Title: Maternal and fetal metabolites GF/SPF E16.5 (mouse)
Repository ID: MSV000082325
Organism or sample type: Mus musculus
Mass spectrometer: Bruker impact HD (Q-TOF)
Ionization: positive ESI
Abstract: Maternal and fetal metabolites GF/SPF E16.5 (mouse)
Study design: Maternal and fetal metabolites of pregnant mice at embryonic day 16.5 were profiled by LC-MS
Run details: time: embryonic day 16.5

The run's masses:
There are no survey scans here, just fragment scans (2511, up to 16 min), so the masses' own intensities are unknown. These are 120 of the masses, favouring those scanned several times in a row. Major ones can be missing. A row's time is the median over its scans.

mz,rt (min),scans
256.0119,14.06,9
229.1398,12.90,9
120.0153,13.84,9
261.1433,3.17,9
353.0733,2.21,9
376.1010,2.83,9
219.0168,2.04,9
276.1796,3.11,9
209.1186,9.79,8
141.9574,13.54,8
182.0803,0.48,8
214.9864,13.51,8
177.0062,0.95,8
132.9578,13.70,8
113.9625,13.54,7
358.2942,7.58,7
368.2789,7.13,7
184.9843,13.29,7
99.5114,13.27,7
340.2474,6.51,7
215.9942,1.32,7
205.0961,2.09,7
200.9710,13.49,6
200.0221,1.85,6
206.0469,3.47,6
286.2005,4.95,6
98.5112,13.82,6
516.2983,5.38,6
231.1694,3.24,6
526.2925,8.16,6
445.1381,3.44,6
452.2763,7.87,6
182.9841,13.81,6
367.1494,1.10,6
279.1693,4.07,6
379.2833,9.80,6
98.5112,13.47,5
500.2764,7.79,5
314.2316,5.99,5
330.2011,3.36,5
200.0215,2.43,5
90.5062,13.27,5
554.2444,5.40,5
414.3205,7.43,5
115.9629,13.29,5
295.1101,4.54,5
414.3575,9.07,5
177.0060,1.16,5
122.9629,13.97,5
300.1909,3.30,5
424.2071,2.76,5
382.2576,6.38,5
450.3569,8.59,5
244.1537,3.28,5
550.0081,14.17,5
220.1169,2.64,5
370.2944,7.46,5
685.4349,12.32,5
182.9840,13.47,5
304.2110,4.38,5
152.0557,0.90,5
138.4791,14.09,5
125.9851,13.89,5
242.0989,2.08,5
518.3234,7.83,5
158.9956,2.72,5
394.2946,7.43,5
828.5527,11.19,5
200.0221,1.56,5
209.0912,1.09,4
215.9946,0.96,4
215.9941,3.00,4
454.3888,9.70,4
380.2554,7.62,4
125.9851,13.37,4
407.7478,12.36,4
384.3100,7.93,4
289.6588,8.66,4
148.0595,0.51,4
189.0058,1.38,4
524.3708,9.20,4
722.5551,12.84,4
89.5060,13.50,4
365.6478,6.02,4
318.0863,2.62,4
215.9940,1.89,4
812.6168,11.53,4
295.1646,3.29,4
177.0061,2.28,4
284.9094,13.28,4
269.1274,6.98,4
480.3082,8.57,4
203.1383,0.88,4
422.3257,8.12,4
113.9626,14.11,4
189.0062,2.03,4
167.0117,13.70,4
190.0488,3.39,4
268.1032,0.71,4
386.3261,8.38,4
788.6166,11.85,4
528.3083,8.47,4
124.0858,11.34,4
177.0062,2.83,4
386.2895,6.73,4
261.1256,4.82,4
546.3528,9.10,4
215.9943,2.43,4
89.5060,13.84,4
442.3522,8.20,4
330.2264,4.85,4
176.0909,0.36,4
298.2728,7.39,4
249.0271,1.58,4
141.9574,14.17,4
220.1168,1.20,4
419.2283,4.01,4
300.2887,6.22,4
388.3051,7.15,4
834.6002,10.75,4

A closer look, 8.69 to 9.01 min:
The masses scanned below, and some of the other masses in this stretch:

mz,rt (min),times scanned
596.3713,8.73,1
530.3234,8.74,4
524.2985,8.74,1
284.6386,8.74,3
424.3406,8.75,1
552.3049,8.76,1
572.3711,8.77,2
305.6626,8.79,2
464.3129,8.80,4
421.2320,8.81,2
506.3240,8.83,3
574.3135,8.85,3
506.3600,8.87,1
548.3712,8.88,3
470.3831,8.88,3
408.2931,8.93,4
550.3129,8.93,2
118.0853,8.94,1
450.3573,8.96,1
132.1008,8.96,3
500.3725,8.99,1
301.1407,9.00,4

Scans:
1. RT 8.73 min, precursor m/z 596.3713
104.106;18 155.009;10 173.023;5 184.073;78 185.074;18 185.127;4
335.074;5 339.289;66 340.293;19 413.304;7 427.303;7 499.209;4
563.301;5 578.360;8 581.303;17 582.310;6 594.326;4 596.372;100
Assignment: Lipid: LPC 24:6 (C32H54NO7P, [M+H]+).
Annotated peaks: 596.372 = C32H55NO7P+ (precursor); 578.360 = C32H53NO6P+ (H2O lost); 413.304 = C27H41O3+ (C5H14NO4P lost); 155.009 = C3H8O5P+; 104.106 = C5H14NO+

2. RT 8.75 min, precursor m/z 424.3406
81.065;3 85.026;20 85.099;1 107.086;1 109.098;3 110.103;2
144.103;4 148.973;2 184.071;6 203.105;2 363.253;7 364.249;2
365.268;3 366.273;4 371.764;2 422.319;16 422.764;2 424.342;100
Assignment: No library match. No confident formula. Mass differences fit C3H9N to 365.268. Small ions: 107.086 C8H11+, 85.099 C6H13+.

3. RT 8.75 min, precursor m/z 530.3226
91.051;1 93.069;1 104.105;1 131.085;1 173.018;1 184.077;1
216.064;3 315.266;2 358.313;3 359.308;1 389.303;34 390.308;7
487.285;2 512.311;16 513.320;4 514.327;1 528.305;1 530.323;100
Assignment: Lipid LPE 22:4 (C27H48NO7P, [M+H]+); chains and positions are not fixed.
Annotated peaks: 530.323 = C27H49NO7P+ (precursor); 512.311 = C27H47NO6P+ (H2O lost); 389.303 = C25H41O3+ (C2H8NO4P lost); 315.266 = C22H35O+; 131.085 = C10H11+

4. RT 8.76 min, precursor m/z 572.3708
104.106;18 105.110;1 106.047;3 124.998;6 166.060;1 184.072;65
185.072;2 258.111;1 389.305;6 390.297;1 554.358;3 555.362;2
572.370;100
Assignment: Lipid: LPC 22:4 (C30H54NO7P, [M+H]+).
Annotated peaks: 572.370 = C30H55NO7P+ (precursor); 554.358 = C30H53NO6P+ (H2O lost); 184.072 = C5H15NO4P+; 124.998 = C2H6O4P+; 104.106 = C5H14NO+

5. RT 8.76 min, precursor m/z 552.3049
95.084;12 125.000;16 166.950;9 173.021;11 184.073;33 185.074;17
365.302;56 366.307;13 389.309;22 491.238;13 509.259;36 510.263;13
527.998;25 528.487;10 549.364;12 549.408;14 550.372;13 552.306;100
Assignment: Appears at about the same time as scan 3, and together they fit one molecule, C27H48NO7P, as [M+H]+ there and [M+Na]+ here. That would make the ion C27H48NNaO7P+.

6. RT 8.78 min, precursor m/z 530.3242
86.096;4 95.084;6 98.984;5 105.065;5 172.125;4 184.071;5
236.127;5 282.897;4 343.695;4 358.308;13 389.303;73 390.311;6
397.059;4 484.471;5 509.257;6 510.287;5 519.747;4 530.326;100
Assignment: The ion is C27H49NO7P+. Likely class: Glycerophospholipids.
Annotated peaks: 530.326 = C27H49NO7P+ (precursor); 390.311 = C21H45NO3P+ (C6H4O4 lost); 389.303 = C25H41O3+ (C2H8NO4P lost); 358.308 = C24H40NO+ (C3H9O6P lost); 236.127 = C13H18NO3+; 184.071 = C5H15NO4P+; 98.984 = H4O4P+; 95.084 = C7H11+; 86.096 = C5H12N+

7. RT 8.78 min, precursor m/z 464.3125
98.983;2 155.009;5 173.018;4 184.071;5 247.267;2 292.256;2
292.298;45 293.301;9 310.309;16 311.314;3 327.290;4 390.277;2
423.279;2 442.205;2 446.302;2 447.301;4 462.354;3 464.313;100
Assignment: C23H46NO6P, [M+H]+: LPE O-18:2 or an isomer (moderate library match).
Annotated peaks: 464.313 = C23H47NO6P+ (precursor); 446.302 = C23H45NO5P+ (H2O lost); 390.277 = C20H41NO4P+ (C3H6O2 lost); 310.309 = C20H40NO+ (C3H7O5P lost); 292.298 = C20H38N+ (C3H9O6P lost); 173.018 = C3H10O6P+; 155.009 = C3H8O5P+

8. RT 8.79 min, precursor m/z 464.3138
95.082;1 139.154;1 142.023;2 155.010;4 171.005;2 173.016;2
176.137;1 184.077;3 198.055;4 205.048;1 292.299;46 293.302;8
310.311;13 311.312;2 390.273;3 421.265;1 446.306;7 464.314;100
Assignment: C23H46NO6P, [M+H]+: LPE O-18:2 or an isomer (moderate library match).
Annotated peaks: 464.314 = C23H47NO6P+ (precursor); 390.273 = C20H41NO4P+ (C3H6O2 lost); 310.311 = C20H40NO+ (C3H7O5P lost); 292.299 = C20H38N+ (C3H9O6P lost); 155.010 = C3H8O5P+

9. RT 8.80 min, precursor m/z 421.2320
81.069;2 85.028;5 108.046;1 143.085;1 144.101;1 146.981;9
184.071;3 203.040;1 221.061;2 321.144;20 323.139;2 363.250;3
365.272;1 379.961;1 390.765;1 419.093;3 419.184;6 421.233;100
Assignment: [M+Na]+ of C18H39O7P; best candidate, uncertain: Tri(butoxyethyl)phosphate, CCCCOCCOP(=O)(OCCOCCCC)OCCOCCCC.
Annotated peaks: 421.233 = C18H39NaO7P+ (precursor); 321.144 = C12H27NaO6P+ (C6H12O lost); 146.981 = C2H5NaO4P+; 143.085 = C11H11+; 85.028 = C4H5O2+; 81.069 = C6H9+
Ranked candidates for C18H39O7P [M+Na]+: Tri(butoxyethyl)phosphate, CCCCOCCOP(=O)(OCCOCCCC)OCCOCCCC 0.61; something else 0.39

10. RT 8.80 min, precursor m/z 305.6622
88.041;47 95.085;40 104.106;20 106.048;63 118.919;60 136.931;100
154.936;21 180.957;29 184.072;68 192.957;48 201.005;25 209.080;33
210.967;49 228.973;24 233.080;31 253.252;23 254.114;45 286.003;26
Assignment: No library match. No confident formula. Small ions: 104.106 C5H14NO+, 95.085 C7H11+.

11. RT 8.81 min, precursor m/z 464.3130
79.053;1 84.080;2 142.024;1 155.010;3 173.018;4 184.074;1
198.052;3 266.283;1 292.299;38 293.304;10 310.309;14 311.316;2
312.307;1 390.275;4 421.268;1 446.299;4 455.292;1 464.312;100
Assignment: C23H46NO6P, [M+H]+: LPE O-18:2 or an isomer (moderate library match).
Annotated peaks: 464.312 = C23H47NO6P+ (precursor); 446.299 = C23H45NO5P+ (H2O lost); 390.275 = C20H41NO4P+ (C3H6O2 lost); 310.309 = C20H40NO+ (C3H7O5P lost); 292.299 = C20H38N+ (C3H9O6P lost); 198.052 = C5H13NO5P+; 155.010 = C3H8O5P+

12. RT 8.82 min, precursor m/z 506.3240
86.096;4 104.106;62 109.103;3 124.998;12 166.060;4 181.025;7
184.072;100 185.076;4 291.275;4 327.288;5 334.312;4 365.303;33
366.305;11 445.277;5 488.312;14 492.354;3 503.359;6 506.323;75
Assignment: The ion is C25H49NO7P+.
Annotated peaks: 506.323 = C25H49NO7P+ (precursor); 488.312 = C25H47NO6P+ (H2O lost); 365.303 = C23H41O3+ (C2H8NO4P lost); 327.288 = C20H39O3+ (C5H10NO4P lost); 184.072 = C5H15NO4P+; 181.025 = C5H10O5P+; 124.998 = C2H6O4P+; 104.106 = C5H14NO+

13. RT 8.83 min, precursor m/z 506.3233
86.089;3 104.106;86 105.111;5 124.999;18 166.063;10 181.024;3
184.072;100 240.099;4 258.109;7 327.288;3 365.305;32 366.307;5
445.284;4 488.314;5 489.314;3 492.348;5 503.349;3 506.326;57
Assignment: The ion is C25H49NO7P+. Likely class: Glycerophospholipids.
Annotated peaks: 506.326 = C25H49NO7P+ (precursor); 488.314 = C25H47NO6P+ (H2O lost); 365.305 = C23H41O3+ (C2H8NO4P lost); 184.072 = C5H15NO4P+; 124.999 = C2H6O4P+; 104.106 = C5H14NO+

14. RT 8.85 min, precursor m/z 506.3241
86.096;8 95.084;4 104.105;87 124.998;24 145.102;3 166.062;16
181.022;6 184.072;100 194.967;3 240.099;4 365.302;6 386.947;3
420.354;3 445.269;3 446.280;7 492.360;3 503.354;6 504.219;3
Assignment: The ion is C25H49NO7P+.
Annotated peaks: 365.302 = C23H41O3+ (C2H8NO4P lost); 184.072 = C5H15NO4P+; 166.062 = C5H13NO3P+; 124.998 = C2H6O4P+; 104.105 = C5H14NO+; 95.084 = C7H11+; 86.096 = C5H12N+

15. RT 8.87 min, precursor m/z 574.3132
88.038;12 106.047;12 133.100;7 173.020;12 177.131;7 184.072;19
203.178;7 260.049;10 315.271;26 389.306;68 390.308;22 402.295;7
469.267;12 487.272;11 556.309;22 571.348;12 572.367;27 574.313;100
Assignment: A weak lead: LPS 22:4, C28H48NO9P, [M+H]+.

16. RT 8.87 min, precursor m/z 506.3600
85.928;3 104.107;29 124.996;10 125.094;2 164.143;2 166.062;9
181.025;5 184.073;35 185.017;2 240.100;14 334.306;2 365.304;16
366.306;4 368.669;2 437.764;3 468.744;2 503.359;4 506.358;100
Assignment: C26H53NO6P+; most likely C26H52NO6P as [M+H]+. No structure assigned.
Annotated peaks: 506.358 = C26H53NO6P+ (precursor); 365.304 = C23H41O3+; 334.306 = C22H40NO+; 181.025 = C5H10O5P+; 166.062 = C5H13NO3P+; 164.143 = C11H18N+; 125.094 = C8H13O+; 104.107 = C5H14NO+

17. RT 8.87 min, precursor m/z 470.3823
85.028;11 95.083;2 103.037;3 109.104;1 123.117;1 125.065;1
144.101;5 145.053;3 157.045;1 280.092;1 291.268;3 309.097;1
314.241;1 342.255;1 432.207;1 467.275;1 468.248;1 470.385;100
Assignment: acylcarnitine; CAR 20:1;O; C27H51NO5; [M+H]+.
Annotated peaks: 470.385 = C27H52NO5+ (precursor); 291.268 = C20H35O+ (C7H17NO4 lost); 144.101 = C7H14NO2+; 123.117 = C9H15+; 103.037 = C4H7O3+; 85.028 = C4H5O2+

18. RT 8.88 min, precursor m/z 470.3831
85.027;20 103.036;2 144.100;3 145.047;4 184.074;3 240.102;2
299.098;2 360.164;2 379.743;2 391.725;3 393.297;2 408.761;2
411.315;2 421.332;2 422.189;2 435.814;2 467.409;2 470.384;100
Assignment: Lipid: CAR 20:1;O (C27H51NO5, [M+H]+).
Annotated peaks: 470.384 = C27H52NO5+ (precursor); 421.332 = C26H45O4+; 393.297 = C24H41O4+; 145.047 = C6H9O4+; 144.100 = C7H14NO2+; 85.027 = C4H5O2+

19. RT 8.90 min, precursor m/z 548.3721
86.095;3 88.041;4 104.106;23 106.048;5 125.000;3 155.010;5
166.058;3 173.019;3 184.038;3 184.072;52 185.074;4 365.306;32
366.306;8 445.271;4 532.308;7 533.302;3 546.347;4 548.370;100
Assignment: lysophosphatidylcholine; LPC 20:2; C28H54NO7P; [M+H]+.
Annotated peaks: 548.370 = C28H55NO7P+ (precursor); 184.072 = C5H15NO4P+; 184.038 = C11H6NO2+; 173.019 = C3H10O6P+; 155.010 = C3H8O5P+; 125.000 = C2H6O4P+; 106.048 = C3H8NO3+; 104.106 = C5H14NO+; 86.095 = C5H12N+

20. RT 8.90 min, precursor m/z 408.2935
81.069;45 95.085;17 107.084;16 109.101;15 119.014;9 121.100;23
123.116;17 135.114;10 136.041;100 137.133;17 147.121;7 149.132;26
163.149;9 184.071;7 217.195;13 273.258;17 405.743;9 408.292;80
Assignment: C24H42NO2S+; most likely C24H41NO2S as [M+H]+. No structure assigned. Likely class: Prenol lipids.
Annotated peaks: 408.292 = C24H42NO2S+ (precursor); 217.195 = C16H25+ (C8H17NO2S lost); 149.132 = C11H17+; 137.133 = C10H17+; 136.041 = C4H10NO2S+; 123.116 = C9H15+; 121.100 = C9H13+; 109.101 = C8H13+; 107.084 = C8H11+; 95.085 = C7H11+; 81.069 = C6H9+
Ranked candidates for C24H41NO2S [M+H]+: COC(=O)C(N)CSCC=C(C)CCC=C(C)CCC=C(C)CCC=C(C)C 0.33; COC(=O)C(CS)NCC=C(C)CCC=C(C)CCC=C(C)CCC=C(C)C 0.05; COC(=O)C(N)CSC(C=C(C)CCC=C(C)C)CC=C(C)CCC=C(C)C 0.03; something else 0.59

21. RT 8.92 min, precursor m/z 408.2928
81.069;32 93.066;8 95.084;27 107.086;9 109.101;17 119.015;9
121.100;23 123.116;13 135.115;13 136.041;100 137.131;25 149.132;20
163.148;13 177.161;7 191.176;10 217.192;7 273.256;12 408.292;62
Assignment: C24H42NO2S+; most likely C24H41NO2S as [M+H]+. No structure assigned.
Annotated peaks: 408.292 = C24H42NO2S+ (precursor); 273.256 = C20H33+ (C4H9NO2S lost); 217.192 = C16H25+ (C8H17NO2S lost); 177.161 = C13H21+; 163.148 = C12H19+; 149.132 = C11H17+; 137.131 = C10H17+; 136.041 = C4H10NO2S+; 135.115 = C10H15+; 123.116 = C9H15+; 121.100 = C9H13+; 119.015 = C4H7O2S+; 109.101 = C8H13+; 107.086 = C8H11+; 95.084 = C7H11+; 81.069 = C6H9+
Ranked candidates for C24H41NO2S [M+H]+: COC(=O)C(N)CSCC=C(C)CCC=C(C)CCC=C(C)CCC=C(C)C 0.33; COC(=O)C(CS)NCC=C(C)CCC=C(C)CCC=C(C)CCC=C(C)C 0.05; COC(=O)C(N)CSC(C=C(C)CCC=C(C)C)CC=C(C)CCC=C(C)C 0.03; something else 0.59

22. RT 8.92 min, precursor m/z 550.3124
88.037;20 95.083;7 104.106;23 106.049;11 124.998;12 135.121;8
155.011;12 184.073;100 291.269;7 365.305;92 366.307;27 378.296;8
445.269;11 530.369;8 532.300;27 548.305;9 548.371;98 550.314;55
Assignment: A weak lead: LPS 20:2, C26H48NO9P, [M+H]+.
Annotated peaks: 550.314 = C26H49NO9P+ (precursor); 532.300 = C26H47NO8P+ (H2O lost); 445.269 = C23H42O6P+ (C3H7NO3 lost); 378.296 = C23H40NO3+ (C3H9O6P lost); 365.305 = C23H41O3+ (C3H8NO6P lost); 184.073 = C5H15NO4P+; 124.998 = C2H6O4P+; 106.049 = C3H8NO3+; 104.106 = C5H14NO+; 88.037 = C3H6NO2+

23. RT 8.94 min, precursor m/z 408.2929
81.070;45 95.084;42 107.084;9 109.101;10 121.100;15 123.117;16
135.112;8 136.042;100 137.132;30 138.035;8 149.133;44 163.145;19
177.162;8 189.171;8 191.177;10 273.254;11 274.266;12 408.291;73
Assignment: C24H42NO2S+; most likely C24H41NO2S as [M+H]+. No structure assigned.
Annotated peaks: 408.291 = C24H42NO2S+ (precursor); 273.254 = C20H33+ (C4H9NO2S lost); 191.177 = C14H23+; 177.162 = C13H21+; 149.133 = C11H17+; 138.035 = C7H8NS+; 137.132 = C10H17+; 136.042 = C4H10NO2S+; 123.117 = C9H15+; 121.100 = C9H13+; 109.101 = C8H13+; 107.084 = C8H11+; 95.084 = C7H11+; 81.070 = C6H9+
Ranked candidates for C24H41NO2S [M+H]+: COC(=O)C(N)CSCC=C(C)CCC=C(C)CCC=C(C)CCC=C(C)C 0.33; COC(=O)C(CS)NCC=C(C)CCC=C(C)CCC=C(C)CCC=C(C)C 0.05; COC(=O)C(N)CSC(C=C(C)CCC=C(C)C)CC=C(C)CCC=C(C)C 0.03; something else 0.59

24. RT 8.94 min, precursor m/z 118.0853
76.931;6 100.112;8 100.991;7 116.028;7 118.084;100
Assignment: Best ion formula, uncertain: C5H12NO2+.

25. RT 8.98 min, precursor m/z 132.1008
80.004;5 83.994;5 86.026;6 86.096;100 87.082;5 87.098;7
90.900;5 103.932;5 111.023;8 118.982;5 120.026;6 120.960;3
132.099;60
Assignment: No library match. Tentative formulas, best first: C6H14NO2+, score 0.09. Mass differences fit CH2O2 to 86.096. Small ions: 86.096 C5H12N+.

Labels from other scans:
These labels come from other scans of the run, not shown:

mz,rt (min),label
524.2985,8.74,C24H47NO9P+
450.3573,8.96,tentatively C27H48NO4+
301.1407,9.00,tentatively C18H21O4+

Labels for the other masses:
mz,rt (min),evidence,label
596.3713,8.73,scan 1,"LPC 24:6, C32H54NO7P [M+H]+"
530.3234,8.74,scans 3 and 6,"LPE 22:4, C27H48NO7P [M+H]+"
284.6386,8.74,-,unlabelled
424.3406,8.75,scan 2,unlabelled
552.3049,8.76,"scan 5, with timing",probably [M+Na]+ of the molecule that gives 530.3234 (LPE 22:4)
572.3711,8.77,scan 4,"LPC 22:4, C30H54NO7P [M+H]+"
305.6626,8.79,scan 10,unlabelled
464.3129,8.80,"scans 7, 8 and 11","tentatively LPE O-18:2 or an isomer, C23H46NO6P [M+H]+"
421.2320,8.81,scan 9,"tentatively Tri(butoxyethyl)phosphate, C18H39O7P [M+Na]+, usually a lab contaminant"
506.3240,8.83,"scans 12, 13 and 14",C25H49NO7P+
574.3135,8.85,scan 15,"tentatively LPS 22:4, C28H48NO9P [M+H]+"
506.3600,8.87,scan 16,probably C26H52NO6P [M+H]+
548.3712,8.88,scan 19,"LPC 20:2, C28H54NO7P [M+H]+"
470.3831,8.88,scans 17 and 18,"CAR 20:1;O, C27H51NO5 [M+H]+"
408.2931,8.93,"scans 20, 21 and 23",probably C24H41NO2S [M+H]+
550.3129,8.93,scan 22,"tentatively LPS 20:2, C26H48NO9P [M+H]+"
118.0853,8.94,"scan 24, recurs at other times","tentatively C5H12NO2+ (perhaps background, or a peak's tail)"
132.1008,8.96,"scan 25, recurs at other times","unlabelled (perhaps background, or a peak's tail)"
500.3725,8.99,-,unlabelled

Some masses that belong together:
- At 8.74 min, 2 masses probably come from one molecule, LPE 22:4 (C27H48NO7P): 530.3234 [M+H]+ and 552.3049 [M+Na]+.